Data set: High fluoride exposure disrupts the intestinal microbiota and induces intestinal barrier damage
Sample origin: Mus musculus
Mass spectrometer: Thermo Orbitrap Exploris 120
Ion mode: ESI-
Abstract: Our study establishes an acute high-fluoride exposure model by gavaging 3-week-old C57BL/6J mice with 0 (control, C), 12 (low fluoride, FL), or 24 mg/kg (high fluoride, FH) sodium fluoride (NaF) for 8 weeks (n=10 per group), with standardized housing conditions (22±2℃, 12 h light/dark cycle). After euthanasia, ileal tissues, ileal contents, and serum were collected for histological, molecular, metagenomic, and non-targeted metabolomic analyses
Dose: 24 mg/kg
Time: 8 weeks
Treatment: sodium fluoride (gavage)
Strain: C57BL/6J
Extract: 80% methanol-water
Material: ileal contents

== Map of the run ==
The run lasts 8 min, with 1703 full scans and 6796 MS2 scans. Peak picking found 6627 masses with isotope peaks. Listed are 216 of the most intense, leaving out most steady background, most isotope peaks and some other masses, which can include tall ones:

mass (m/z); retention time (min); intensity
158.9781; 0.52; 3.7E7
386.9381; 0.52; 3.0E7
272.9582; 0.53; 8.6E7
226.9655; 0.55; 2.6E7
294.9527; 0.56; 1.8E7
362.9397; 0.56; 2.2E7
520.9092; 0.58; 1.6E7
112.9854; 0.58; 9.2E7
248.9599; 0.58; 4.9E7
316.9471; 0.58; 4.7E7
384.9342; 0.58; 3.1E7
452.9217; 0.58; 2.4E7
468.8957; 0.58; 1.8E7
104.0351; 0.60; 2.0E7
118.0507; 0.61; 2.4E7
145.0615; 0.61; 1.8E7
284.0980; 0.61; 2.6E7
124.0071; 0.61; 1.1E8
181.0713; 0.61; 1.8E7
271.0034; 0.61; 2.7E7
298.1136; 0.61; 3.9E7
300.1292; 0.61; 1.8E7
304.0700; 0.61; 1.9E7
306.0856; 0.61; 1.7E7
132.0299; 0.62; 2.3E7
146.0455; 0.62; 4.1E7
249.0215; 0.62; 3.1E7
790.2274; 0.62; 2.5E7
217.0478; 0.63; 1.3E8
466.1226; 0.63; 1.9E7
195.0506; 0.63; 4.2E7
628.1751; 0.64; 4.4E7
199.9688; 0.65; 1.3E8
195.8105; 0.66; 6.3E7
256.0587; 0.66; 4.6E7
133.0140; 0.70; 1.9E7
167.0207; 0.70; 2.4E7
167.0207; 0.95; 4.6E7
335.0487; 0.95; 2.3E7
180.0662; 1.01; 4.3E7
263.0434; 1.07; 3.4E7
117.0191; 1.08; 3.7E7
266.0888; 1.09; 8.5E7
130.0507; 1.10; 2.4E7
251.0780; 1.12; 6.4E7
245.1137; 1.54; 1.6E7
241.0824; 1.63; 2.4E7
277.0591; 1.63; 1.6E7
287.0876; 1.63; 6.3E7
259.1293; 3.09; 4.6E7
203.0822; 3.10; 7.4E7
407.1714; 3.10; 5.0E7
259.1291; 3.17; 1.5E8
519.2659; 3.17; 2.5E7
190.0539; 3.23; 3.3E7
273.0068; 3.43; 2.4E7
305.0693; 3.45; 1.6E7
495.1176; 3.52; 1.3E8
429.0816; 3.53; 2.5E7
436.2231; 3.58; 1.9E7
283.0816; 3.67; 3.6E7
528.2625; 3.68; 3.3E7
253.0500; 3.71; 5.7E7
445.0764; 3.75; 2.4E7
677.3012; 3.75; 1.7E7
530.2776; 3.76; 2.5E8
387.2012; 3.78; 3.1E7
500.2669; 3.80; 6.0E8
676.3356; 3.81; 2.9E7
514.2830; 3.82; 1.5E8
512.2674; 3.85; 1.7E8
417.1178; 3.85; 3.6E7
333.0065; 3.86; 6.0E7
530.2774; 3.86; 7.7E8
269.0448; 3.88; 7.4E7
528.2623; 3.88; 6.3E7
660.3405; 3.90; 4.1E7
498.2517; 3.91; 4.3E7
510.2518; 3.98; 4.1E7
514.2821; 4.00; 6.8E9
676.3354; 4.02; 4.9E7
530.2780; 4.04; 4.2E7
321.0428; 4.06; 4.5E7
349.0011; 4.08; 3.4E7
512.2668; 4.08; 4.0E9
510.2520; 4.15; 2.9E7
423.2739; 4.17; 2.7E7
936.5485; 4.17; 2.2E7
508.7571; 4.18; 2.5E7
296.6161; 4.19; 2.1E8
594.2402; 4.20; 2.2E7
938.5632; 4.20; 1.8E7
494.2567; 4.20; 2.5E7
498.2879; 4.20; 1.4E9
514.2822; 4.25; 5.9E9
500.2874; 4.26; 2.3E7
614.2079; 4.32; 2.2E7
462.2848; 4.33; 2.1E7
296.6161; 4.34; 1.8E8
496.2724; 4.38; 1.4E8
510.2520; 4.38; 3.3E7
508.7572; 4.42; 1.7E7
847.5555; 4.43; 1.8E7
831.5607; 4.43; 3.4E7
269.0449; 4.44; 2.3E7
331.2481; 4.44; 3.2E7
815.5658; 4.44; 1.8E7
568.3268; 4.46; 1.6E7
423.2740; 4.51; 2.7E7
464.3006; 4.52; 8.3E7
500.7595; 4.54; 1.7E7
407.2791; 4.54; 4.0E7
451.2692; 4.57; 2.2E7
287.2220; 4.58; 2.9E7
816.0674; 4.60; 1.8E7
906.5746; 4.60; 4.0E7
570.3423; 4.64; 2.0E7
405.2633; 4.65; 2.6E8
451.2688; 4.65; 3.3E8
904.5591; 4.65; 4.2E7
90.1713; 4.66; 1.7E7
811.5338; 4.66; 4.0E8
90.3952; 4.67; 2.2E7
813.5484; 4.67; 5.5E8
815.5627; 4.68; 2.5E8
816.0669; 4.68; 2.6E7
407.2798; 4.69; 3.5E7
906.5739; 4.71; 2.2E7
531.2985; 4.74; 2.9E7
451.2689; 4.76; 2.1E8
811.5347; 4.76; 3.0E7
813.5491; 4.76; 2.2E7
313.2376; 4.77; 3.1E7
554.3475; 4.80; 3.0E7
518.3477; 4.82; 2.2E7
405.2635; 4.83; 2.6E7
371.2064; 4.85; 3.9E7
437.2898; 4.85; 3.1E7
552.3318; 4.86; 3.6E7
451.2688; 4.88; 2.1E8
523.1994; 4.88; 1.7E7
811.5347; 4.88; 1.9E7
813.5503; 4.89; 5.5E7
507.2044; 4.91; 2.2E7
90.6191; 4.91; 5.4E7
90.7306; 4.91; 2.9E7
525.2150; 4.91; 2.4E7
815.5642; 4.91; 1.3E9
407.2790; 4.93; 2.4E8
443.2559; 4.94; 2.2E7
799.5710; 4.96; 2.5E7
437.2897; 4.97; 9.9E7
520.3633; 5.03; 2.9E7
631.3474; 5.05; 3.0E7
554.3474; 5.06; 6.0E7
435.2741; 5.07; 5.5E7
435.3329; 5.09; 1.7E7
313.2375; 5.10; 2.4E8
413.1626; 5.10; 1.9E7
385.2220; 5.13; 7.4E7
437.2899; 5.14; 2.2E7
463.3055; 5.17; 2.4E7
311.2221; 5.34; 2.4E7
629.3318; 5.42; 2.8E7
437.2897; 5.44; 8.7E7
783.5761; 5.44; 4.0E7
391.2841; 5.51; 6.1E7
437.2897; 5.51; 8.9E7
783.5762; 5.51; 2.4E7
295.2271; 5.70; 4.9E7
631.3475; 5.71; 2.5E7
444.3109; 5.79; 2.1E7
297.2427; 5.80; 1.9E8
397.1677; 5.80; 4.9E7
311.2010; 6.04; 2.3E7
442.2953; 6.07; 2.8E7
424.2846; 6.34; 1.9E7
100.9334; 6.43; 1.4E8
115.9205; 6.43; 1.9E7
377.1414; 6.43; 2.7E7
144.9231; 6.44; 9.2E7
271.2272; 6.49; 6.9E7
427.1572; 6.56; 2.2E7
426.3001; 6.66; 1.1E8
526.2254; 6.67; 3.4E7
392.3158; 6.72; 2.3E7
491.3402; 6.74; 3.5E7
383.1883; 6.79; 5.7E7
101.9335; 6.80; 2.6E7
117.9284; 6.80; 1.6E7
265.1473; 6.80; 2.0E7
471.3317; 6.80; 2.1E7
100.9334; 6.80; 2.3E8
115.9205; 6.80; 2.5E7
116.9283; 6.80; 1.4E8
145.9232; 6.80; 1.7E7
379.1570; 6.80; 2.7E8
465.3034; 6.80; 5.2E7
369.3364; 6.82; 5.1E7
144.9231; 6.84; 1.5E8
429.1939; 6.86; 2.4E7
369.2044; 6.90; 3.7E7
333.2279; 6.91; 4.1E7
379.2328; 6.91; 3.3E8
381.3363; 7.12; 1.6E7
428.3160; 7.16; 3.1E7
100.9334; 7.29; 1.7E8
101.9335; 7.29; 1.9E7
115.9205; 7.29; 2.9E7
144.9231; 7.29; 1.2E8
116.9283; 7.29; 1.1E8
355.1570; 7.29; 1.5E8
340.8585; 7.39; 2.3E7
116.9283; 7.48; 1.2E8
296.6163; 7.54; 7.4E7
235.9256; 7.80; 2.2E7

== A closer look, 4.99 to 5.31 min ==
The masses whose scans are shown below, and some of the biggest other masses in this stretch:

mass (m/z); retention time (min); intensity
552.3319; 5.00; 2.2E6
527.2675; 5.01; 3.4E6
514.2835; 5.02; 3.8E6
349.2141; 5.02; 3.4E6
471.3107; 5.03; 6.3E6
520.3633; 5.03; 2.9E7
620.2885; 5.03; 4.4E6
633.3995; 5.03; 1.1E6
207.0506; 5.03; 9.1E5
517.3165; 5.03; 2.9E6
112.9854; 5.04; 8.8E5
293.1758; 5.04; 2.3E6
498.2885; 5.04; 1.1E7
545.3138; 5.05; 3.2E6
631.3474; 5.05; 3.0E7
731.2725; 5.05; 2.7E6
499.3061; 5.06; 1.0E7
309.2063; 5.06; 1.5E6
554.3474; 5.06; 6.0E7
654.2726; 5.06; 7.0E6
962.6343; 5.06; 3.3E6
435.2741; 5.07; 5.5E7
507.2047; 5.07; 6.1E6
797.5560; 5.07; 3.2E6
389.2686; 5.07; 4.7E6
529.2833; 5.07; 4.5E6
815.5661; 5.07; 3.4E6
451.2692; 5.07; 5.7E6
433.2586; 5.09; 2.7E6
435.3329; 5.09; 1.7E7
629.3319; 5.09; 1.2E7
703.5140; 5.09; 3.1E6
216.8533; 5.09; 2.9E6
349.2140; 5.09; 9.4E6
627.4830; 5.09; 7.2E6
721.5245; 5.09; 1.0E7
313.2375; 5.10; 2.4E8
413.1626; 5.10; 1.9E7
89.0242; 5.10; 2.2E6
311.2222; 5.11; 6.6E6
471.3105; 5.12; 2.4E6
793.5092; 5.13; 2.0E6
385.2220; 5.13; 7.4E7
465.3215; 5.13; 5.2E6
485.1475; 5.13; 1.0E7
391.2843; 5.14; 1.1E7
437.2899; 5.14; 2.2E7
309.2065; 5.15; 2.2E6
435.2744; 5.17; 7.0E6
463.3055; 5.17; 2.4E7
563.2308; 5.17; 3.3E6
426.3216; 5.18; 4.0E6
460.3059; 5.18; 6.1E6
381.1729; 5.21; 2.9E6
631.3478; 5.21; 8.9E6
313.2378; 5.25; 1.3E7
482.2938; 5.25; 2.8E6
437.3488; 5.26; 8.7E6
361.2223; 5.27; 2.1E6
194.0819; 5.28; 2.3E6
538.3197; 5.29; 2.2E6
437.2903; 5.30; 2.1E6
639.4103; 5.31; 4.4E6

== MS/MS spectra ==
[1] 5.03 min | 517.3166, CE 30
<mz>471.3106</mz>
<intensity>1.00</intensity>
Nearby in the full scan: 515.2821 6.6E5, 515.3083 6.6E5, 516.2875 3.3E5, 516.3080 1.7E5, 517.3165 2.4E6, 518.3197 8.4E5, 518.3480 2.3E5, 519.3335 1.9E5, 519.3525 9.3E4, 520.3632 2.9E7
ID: Tentative composition C30H45O7-.
Assigned peaks:
  m/z 471.3106 C29H43O5- (loss of CH2O2)

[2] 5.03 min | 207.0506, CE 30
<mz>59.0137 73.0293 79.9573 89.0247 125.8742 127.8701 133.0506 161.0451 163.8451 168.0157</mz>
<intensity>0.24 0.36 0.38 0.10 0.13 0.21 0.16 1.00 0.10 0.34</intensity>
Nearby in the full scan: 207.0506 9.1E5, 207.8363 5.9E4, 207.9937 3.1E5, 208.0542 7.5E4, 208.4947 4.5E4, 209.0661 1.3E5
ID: Composition C7H11O7-; not identified further.
Assigned peaks:
  m/z 59.0137 C2H3O2- (loss of C5H8O5)
  m/z 73.0293 C3H5O2- (loss of C4H6O5)
  m/z 89.0247 C3H5O3- (loss of C4H6O4)
  m/z 133.0506 C5H9O4- (loss of C2H2O3)
  m/z 161.0451 C6H9O5- (loss of CH2O2)

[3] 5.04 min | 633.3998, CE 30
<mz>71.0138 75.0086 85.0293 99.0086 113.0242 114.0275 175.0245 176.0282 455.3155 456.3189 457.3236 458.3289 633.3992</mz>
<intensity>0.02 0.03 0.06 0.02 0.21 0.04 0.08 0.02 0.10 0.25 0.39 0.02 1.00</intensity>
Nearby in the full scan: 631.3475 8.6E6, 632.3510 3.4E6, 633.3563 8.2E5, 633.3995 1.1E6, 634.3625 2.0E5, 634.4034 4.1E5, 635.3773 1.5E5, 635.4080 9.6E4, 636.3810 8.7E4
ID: Tentative composition C36H57O9-.

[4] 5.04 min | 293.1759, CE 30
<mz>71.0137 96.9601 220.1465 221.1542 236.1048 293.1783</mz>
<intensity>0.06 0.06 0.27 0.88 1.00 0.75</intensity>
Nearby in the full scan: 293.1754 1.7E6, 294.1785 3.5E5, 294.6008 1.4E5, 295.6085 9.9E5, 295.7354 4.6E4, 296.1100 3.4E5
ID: Tentative formulas, best first: C17H25O4-, score 0.51. Top candidate: [M+CH3COO]- of C15H22O2. Assuming C17H25O4-: assigned product ions: 221.1542 C14H21O2-, 71.0137 C3H3O2-.

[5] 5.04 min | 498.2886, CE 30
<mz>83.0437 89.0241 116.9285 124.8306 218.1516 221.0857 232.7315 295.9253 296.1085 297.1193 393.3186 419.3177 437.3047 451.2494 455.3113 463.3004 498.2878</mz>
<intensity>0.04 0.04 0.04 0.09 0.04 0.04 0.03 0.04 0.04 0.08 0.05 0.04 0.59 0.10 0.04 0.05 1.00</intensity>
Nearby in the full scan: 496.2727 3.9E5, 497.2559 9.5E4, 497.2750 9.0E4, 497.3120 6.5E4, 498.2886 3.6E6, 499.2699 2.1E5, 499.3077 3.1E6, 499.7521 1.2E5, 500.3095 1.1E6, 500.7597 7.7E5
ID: Tentative composition C26H44NO6S-. A better scan would help confirm this.

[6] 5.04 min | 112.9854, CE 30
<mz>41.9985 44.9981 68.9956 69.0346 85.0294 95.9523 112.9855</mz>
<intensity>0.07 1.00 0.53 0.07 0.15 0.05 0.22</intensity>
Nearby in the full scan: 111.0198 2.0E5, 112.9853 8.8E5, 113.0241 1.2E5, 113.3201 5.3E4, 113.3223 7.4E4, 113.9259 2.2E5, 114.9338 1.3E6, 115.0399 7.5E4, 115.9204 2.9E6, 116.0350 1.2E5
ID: Composition C2F3O2-; not identified further. Some main peaks are unassigned, so the spectrum may be mixed.

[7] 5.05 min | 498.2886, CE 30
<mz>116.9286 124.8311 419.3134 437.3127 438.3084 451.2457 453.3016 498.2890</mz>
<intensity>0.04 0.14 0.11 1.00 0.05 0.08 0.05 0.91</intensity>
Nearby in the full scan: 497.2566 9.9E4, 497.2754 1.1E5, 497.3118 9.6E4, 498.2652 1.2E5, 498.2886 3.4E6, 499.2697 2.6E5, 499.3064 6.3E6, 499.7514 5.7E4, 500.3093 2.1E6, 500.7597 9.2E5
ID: Tentative composition C26H44NO6S-. A better scan would help confirm this.
Assigned peaks:
  m/z 437.3127 C25H43NO5-•
  m/z 498.2890 C26H44NO6S- (precursor)

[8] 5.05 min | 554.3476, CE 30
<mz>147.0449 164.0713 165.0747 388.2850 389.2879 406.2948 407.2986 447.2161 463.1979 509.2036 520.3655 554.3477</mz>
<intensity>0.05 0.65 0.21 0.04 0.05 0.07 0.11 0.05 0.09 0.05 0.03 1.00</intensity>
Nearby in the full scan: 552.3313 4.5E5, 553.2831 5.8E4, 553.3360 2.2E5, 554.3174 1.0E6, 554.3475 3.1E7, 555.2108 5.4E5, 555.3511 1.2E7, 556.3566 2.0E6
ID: Composition C33H48NO6-; not identified further. Likely class: Steroids and steroid derivatives.
Assigned peaks:
  m/z 147.0449 C9H7O2-
  m/z 164.0713 C9H10NO2-
  m/z 388.2850 C24H38NO3- (loss of C9H10O3)
  m/z 406.2948 C24H40NO4- (loss of C9H8O2)
  m/z 554.3477 C33H48NO6- (precursor)

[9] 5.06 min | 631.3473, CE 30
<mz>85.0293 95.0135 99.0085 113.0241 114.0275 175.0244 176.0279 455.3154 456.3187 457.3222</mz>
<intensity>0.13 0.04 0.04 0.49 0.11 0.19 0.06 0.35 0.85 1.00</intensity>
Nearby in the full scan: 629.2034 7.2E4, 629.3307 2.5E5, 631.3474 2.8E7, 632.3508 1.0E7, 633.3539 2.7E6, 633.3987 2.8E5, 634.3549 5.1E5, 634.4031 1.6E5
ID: C35H51O10-; most likely C35H52O10 as [M-H]-. No structure assigned. Some main peaks are unassigned, so the spectrum may be mixed.

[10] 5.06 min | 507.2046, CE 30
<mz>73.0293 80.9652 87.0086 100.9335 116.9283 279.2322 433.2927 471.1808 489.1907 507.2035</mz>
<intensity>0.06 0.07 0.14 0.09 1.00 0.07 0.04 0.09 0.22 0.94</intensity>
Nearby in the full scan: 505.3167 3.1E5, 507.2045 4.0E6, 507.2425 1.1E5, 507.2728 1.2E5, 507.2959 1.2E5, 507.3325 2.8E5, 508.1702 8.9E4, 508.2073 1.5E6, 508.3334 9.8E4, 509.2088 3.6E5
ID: Unassigned.

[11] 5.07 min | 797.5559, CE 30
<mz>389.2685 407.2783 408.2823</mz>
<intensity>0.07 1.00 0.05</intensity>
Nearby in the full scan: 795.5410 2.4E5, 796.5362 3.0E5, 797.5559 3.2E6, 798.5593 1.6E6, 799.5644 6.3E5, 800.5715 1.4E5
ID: [M-H]- of C48H78O9; a weak lead is CC(CCC(=O)OC1CCC2(C)C(C1)CC(O)C1C2CC(O)C2(C)C(C(C)CCC(=O)O)CCC12)C1CCC2C3C(O)CC4CC(O)CCC4(C)C3CC(O)C12C or something close to it. Likely class: Steroids and steroid derivatives.
Assigned peaks:
  m/z 389.2685 C24H37O4-
  m/z 407.2783 C24H39O5-
Structure candidates for C48H78O9 [M-H]-, most likely first:
  CC(CCC(=O)OC1CCC2(C)C(C1)CC(O)C1C2CC(O)C2(C)C(C(C)CCC(=O)O)CCC12)C1CCC2C3C(O)CC4CC(O)CCC4(C)C3CC(O)C12C: 0.38
  CC(CCC(=O)OC(=O)CCC(C)C1CCC2C3C(O)CC4CC(O)CCC4(C)C3CC(O)C12C)C1CCC2C3C(O)CC4CC(O)CCC4(C)C3CC(O)C12C: 0.25
  none of these: 0.37

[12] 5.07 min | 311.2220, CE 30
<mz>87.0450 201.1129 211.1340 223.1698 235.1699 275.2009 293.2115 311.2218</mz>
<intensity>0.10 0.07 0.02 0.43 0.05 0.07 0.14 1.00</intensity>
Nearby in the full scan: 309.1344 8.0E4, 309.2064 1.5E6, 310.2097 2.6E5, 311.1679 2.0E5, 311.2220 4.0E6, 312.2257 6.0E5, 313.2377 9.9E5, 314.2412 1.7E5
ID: Composition C18H31O4-; not identified further. Likely class: Fatty Acyls.
Assigned peaks:
  m/z 87.0450 C4H7O2-
  m/z 201.1129 C10H17O4- (loss of C8H14)
  m/z 211.1340 C12H19O3- (loss of C6H12O)
  m/z 223.1698 C14H23O2- (loss of C4H8O2)
  m/z 235.1699 C15H23O2- (loss of C3H8O2)
  m/z 275.2009 C18H27O2- (loss of 2 H2O)
  m/z 293.2115 C18H29O3- (loss of H2O)
  m/z 311.2218 C18H31O4- (precursor)

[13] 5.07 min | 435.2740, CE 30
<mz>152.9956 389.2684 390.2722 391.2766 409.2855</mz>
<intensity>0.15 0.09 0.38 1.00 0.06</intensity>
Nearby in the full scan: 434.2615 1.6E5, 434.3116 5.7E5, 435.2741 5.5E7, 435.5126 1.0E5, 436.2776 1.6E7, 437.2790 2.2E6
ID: Composition C25H39O6-; not identified further. A better scan would help confirm this. Some main peaks are unassigned, so the spectrum may be mixed.

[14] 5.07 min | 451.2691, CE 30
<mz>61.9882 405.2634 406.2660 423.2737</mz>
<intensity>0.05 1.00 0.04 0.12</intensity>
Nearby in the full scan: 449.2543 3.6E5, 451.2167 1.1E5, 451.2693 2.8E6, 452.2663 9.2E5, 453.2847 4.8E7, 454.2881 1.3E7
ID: Composition C25H39O7-; not identified further. Likely class: Steroids and steroid derivatives.
Assigned peaks:
  m/z 405.2634 C24H37O5- (loss of CH2O2)
  m/z 423.2737 C24H39O6- (loss of CO)

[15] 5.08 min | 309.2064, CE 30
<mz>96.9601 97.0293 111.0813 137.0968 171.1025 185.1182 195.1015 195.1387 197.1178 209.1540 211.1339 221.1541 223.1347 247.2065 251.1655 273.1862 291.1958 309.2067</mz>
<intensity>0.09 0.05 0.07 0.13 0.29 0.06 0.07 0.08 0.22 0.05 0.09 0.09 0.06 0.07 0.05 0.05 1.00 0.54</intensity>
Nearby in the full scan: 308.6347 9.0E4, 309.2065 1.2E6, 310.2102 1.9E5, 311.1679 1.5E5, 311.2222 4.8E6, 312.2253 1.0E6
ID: Composition C18H29O4-; not identified further.
Assigned peaks:
  m/z 97.0293 C5H5O2-
  m/z 111.0813 C7H11O- (loss of C11H18O3)
  m/z 137.0968 C9H13O- (loss of C9H16O3)
  m/z 171.1025 C9H15O3- (loss of C9H14O)
  m/z 185.1182 C10H17O3- (loss of C8H12O)
  m/z 195.1015 C11H15O3- (loss of C7H14O)
  m/z 195.1387 C12H19O2- (loss of C6H10O2)
  m/z 197.1178 C11H17O3- (loss of C7H12O)
  m/z 209.1540 C13H21O2- (loss of C5H8O2)
  m/z 211.1339 C12H19O3- (loss of C6H10O)
  m/z 221.1541 C14H21O2- (loss of C4H8O2)
  m/z 247.2065 C17H27O- (loss of CH2O3)
  m/z 251.1655 C15H23O3- (loss of C3H6O)
  m/z 273.1862 C18H25O2- (loss of 2 H2O)
  m/z 291.1958 C18H27O3- (loss of H2O)
  m/z 309.2067 C18H29O4- (precursor)

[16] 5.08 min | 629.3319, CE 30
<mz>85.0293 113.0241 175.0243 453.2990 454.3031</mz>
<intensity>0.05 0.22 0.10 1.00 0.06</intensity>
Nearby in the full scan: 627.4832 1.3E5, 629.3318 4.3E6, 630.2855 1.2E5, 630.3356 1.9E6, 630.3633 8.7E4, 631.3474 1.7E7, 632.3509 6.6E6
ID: Tentative composition C35H49O10-.
Assigned peaks:
  m/z 85.0293 C4H5O2-
  m/z 113.0241 C5H5O3-
  m/z 175.0243 C6H7O6-
  m/z 453.2990 C29H41O4- (loss of C6H8O6)

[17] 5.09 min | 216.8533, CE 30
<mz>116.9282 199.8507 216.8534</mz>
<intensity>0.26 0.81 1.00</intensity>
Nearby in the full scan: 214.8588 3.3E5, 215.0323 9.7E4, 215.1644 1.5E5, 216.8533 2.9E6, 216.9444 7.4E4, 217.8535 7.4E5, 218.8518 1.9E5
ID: Likely inorganic or metal-containing ion.

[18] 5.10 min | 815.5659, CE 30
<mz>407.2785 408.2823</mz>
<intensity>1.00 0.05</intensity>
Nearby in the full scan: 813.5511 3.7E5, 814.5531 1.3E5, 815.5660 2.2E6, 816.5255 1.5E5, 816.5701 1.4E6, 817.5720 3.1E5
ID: Composition C48H79O10-; not identified further. A better scan would help confirm this.
Assigned peaks:
  m/z 407.2785 C24H39O5-

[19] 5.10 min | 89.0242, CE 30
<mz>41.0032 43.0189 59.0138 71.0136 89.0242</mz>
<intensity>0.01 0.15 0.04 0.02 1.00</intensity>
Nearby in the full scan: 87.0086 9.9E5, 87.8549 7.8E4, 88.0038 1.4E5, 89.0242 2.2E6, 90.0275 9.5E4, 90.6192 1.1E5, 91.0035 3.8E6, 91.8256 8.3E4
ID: Composition C3H5O3-; not identified further.
Assigned peaks:
  m/z 41.0032 C2HO- (loss of CH4O2)
  m/z 43.0189 C2H3O- (loss of CH2O2)
  m/z 59.0138 C2H3O2- (loss of CH2O)
  m/z 71.0136 C3H3O2- (loss of H2O)
  m/z 89.0242 C3H5O3- (precursor)

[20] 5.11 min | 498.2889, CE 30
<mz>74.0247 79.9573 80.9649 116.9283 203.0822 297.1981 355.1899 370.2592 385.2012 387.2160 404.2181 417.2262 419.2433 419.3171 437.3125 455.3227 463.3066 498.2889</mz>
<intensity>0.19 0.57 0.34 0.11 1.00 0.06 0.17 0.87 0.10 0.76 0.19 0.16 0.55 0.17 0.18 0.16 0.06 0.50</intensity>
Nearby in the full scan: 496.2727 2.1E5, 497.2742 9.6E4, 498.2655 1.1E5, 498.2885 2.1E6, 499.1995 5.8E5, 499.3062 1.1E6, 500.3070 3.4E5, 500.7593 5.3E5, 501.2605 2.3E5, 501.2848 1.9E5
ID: Tentative composition C26H44NO6S-. A better scan would help confirm this.
Assigned peaks:
  m/z 74.0247 C2H4NO2-
  m/z 80.9649 HO3S-
  m/z 370.2592 C20H36NO5- (loss of C6H8OS)
  m/z 387.2160 C23H31O5-
  m/z 419.2433 C24H35O6-
  m/z 437.3125 C25H43NO5-•
  m/z 498.2889 C26H44NO6S- (precursor)

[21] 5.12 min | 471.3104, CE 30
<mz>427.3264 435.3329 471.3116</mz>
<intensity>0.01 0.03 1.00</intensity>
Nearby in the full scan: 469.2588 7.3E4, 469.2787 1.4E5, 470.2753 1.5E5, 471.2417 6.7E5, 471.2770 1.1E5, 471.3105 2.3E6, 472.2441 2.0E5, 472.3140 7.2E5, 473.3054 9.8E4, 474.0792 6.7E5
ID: Tentative composition C29H43O5-. A better scan would help confirm this.

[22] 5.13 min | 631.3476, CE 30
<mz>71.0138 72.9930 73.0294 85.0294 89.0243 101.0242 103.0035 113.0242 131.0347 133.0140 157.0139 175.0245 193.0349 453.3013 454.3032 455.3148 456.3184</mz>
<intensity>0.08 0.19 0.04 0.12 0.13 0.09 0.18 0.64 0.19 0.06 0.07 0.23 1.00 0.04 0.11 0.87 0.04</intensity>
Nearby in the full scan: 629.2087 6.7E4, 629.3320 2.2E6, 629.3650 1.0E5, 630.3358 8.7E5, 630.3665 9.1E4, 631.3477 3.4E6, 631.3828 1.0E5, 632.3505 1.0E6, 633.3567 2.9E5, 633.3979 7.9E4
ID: Tentative composition C35H51O10-.
Assigned peaks:
  m/z 71.0138 C3H3O2-
  m/z 72.9930 C2HO3-
  m/z 73.0294 C3H5O2-
  m/z 85.0294 C4H5O2-
  m/z 89.0243 C3H5O3-
  m/z 101.0242 C4H5O3-
  m/z 103.0035 C3H3O4-
  m/z 113.0242 C5H5O3-
  m/z 131.0347 C5H7O4-
  m/z 133.0140 C4H5O5-
  m/z 157.0139 C6H5O5-
  m/z 175.0245 C6H7O6-
  m/z 193.0349 C6H9O7-
  m/z 453.3013 C29H41O4- (loss of C6H10O6)
  m/z 455.3148 C29H43O4- (loss of C6H8O6)

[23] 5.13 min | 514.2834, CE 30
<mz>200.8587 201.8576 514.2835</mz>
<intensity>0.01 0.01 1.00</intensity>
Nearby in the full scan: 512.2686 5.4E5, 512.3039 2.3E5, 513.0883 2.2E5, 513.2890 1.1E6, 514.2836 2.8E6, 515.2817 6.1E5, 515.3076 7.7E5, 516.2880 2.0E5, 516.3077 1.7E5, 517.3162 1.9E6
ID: Tentative composition C26H44NO7S-. Possibly formed in the source.

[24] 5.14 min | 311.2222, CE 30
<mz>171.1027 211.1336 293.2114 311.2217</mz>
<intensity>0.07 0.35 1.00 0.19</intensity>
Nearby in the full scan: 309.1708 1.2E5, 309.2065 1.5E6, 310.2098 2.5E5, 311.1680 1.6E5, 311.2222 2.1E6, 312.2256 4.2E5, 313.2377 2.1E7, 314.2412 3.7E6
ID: C18H31O4-; most likely C18H32O4 as [M-H]-. No structure assigned. Likely class: Fatty Acyls.
Assigned peaks:
  m/z 171.1027 C9H15O3- (loss of C9H16O)
  m/z 211.1336 C12H19O3- (loss of C6H12O)
  m/z 293.2114 C18H29O3- (loss of H2O)
  m/z 311.2217 C18H31O4- (precursor)

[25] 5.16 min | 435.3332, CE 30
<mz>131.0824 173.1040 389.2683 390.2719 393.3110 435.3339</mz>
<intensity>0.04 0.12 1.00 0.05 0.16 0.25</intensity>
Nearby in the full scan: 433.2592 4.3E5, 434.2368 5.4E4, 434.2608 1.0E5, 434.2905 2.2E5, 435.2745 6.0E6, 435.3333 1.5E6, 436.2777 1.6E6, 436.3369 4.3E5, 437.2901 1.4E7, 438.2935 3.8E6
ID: Likely the lipid FA 18:2 amide of arginine (C24H44N4O3, [M-H]-). The spectrum may be mixed.
Assigned peaks:
  m/z 131.0824 C5H11N2O2-
  m/z 173.1040 C6H13N4O2-
  m/z 389.2683 C22H35N3O3-•
  m/z 393.3110 C23H41N2O3- (loss of CH2N2)
  m/z 435.3339 C24H43N4O3- (precursor)

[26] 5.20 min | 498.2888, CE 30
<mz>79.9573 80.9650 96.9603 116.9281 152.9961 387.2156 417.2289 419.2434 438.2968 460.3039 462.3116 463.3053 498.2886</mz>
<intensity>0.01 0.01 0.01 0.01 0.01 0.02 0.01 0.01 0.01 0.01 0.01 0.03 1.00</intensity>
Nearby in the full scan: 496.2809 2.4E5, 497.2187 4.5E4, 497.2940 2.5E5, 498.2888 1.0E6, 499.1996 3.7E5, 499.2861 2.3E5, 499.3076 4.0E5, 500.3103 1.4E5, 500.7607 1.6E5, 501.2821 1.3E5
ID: Tentative composition C26H44NO6S-. A better scan would help confirm this.

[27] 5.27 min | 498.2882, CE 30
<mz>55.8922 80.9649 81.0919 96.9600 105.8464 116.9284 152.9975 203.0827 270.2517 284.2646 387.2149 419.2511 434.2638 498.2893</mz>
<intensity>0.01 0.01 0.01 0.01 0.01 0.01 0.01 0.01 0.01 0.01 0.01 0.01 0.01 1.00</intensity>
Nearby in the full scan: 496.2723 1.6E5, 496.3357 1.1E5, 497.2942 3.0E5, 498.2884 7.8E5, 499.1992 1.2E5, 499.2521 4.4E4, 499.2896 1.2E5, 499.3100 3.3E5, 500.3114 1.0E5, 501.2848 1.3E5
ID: Tentative composition C26H44NO6S-. A better scan would help confirm this.

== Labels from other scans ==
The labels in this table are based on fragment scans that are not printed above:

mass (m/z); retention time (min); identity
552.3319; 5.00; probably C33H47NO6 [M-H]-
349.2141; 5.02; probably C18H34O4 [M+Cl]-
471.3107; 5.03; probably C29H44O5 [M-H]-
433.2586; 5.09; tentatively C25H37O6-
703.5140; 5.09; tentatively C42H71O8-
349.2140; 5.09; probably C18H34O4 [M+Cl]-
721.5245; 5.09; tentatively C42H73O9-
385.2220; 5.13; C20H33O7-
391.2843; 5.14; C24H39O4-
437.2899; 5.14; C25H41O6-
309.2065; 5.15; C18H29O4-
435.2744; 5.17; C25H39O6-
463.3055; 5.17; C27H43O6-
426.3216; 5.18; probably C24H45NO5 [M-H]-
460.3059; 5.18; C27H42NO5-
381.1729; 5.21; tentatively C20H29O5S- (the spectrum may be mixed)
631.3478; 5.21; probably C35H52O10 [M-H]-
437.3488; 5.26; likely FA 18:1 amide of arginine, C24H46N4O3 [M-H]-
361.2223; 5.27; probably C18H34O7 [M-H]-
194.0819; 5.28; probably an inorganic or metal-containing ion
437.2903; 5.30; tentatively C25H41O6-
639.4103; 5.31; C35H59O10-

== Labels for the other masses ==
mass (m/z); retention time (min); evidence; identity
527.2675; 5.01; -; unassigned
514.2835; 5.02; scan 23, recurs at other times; tentatively C26H44NO7S- (perhaps background, or a peak's tail)
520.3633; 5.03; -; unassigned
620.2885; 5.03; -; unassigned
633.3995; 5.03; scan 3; tentatively C36H57O9-
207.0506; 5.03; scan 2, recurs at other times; C7H11O7- (perhaps background, or a peak's tail)
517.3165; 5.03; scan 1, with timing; probably [M+HCOO]- of the molecule that gives 471.3107 (C29H44O5)
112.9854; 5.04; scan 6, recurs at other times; probably C2F3O2- (the spectrum may be mixed) (perhaps background, or a peak's tail)
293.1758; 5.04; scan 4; unassigned
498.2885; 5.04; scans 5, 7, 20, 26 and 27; tentatively C26H44NO6S-
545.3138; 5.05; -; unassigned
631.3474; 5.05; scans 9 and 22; probably C35H52O10 [M-H]- (the spectrum may be mixed)
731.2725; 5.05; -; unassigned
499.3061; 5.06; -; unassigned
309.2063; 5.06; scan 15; C18H29O4-
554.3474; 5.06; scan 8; C33H48NO6-
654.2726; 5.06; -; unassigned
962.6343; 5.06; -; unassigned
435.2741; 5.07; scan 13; probably C25H39O6- (the spectrum may be mixed)
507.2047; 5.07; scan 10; unassigned
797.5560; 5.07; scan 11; tentatively CC(CCC(=O)OC1CCC2(C)C(C1)CC(O)C1C2CC(O)C2(C)C(C(C)CCC(=O)O)CCC12)C1CCC2C3C(O)CC4CC(O)CCC4(C)C3CC(O)C12C or an isomer, C48H78O9 [M-H]-
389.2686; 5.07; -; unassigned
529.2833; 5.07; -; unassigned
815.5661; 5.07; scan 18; probably C48H79O10-
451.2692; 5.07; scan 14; C25H39O7-
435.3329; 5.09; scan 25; likely FA 18:2 amide of arginine, C24H44N4O3 [M-H]- (the spectrum may be mixed)
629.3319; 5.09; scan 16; tentatively C35H49O10-
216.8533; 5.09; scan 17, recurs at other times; probably an inorganic or metal-containing ion (perhaps background, or a peak's tail)
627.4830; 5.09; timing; probably [2M-H]- of the molecule that gives 349.2140 (C18H34O4)
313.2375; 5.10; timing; probably [M-H]- of the molecule that gives 349.2140 (C18H34O4)
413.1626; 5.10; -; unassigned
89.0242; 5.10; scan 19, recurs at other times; C3H5O3- (perhaps background, or a peak's tail)
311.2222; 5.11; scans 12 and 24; probably C18H32O4 [M-H]-
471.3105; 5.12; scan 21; tentatively C29H43O5-
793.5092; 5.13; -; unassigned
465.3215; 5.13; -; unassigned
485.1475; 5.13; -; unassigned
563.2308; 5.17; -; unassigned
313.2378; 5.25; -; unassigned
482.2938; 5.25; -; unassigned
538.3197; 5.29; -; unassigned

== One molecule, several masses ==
- At 5.03 min, 2 masses probably come from one molecule, C29H44O5: 471.3107 [M-H]- and 517.3165 [M+HCOO]-.
- At 5.09 min, 3 masses probably come from one molecule, C18H34O4: 349.2140 [M+Cl]-, 313.2375 [M-H]- and 627.4830 [2M-H]-.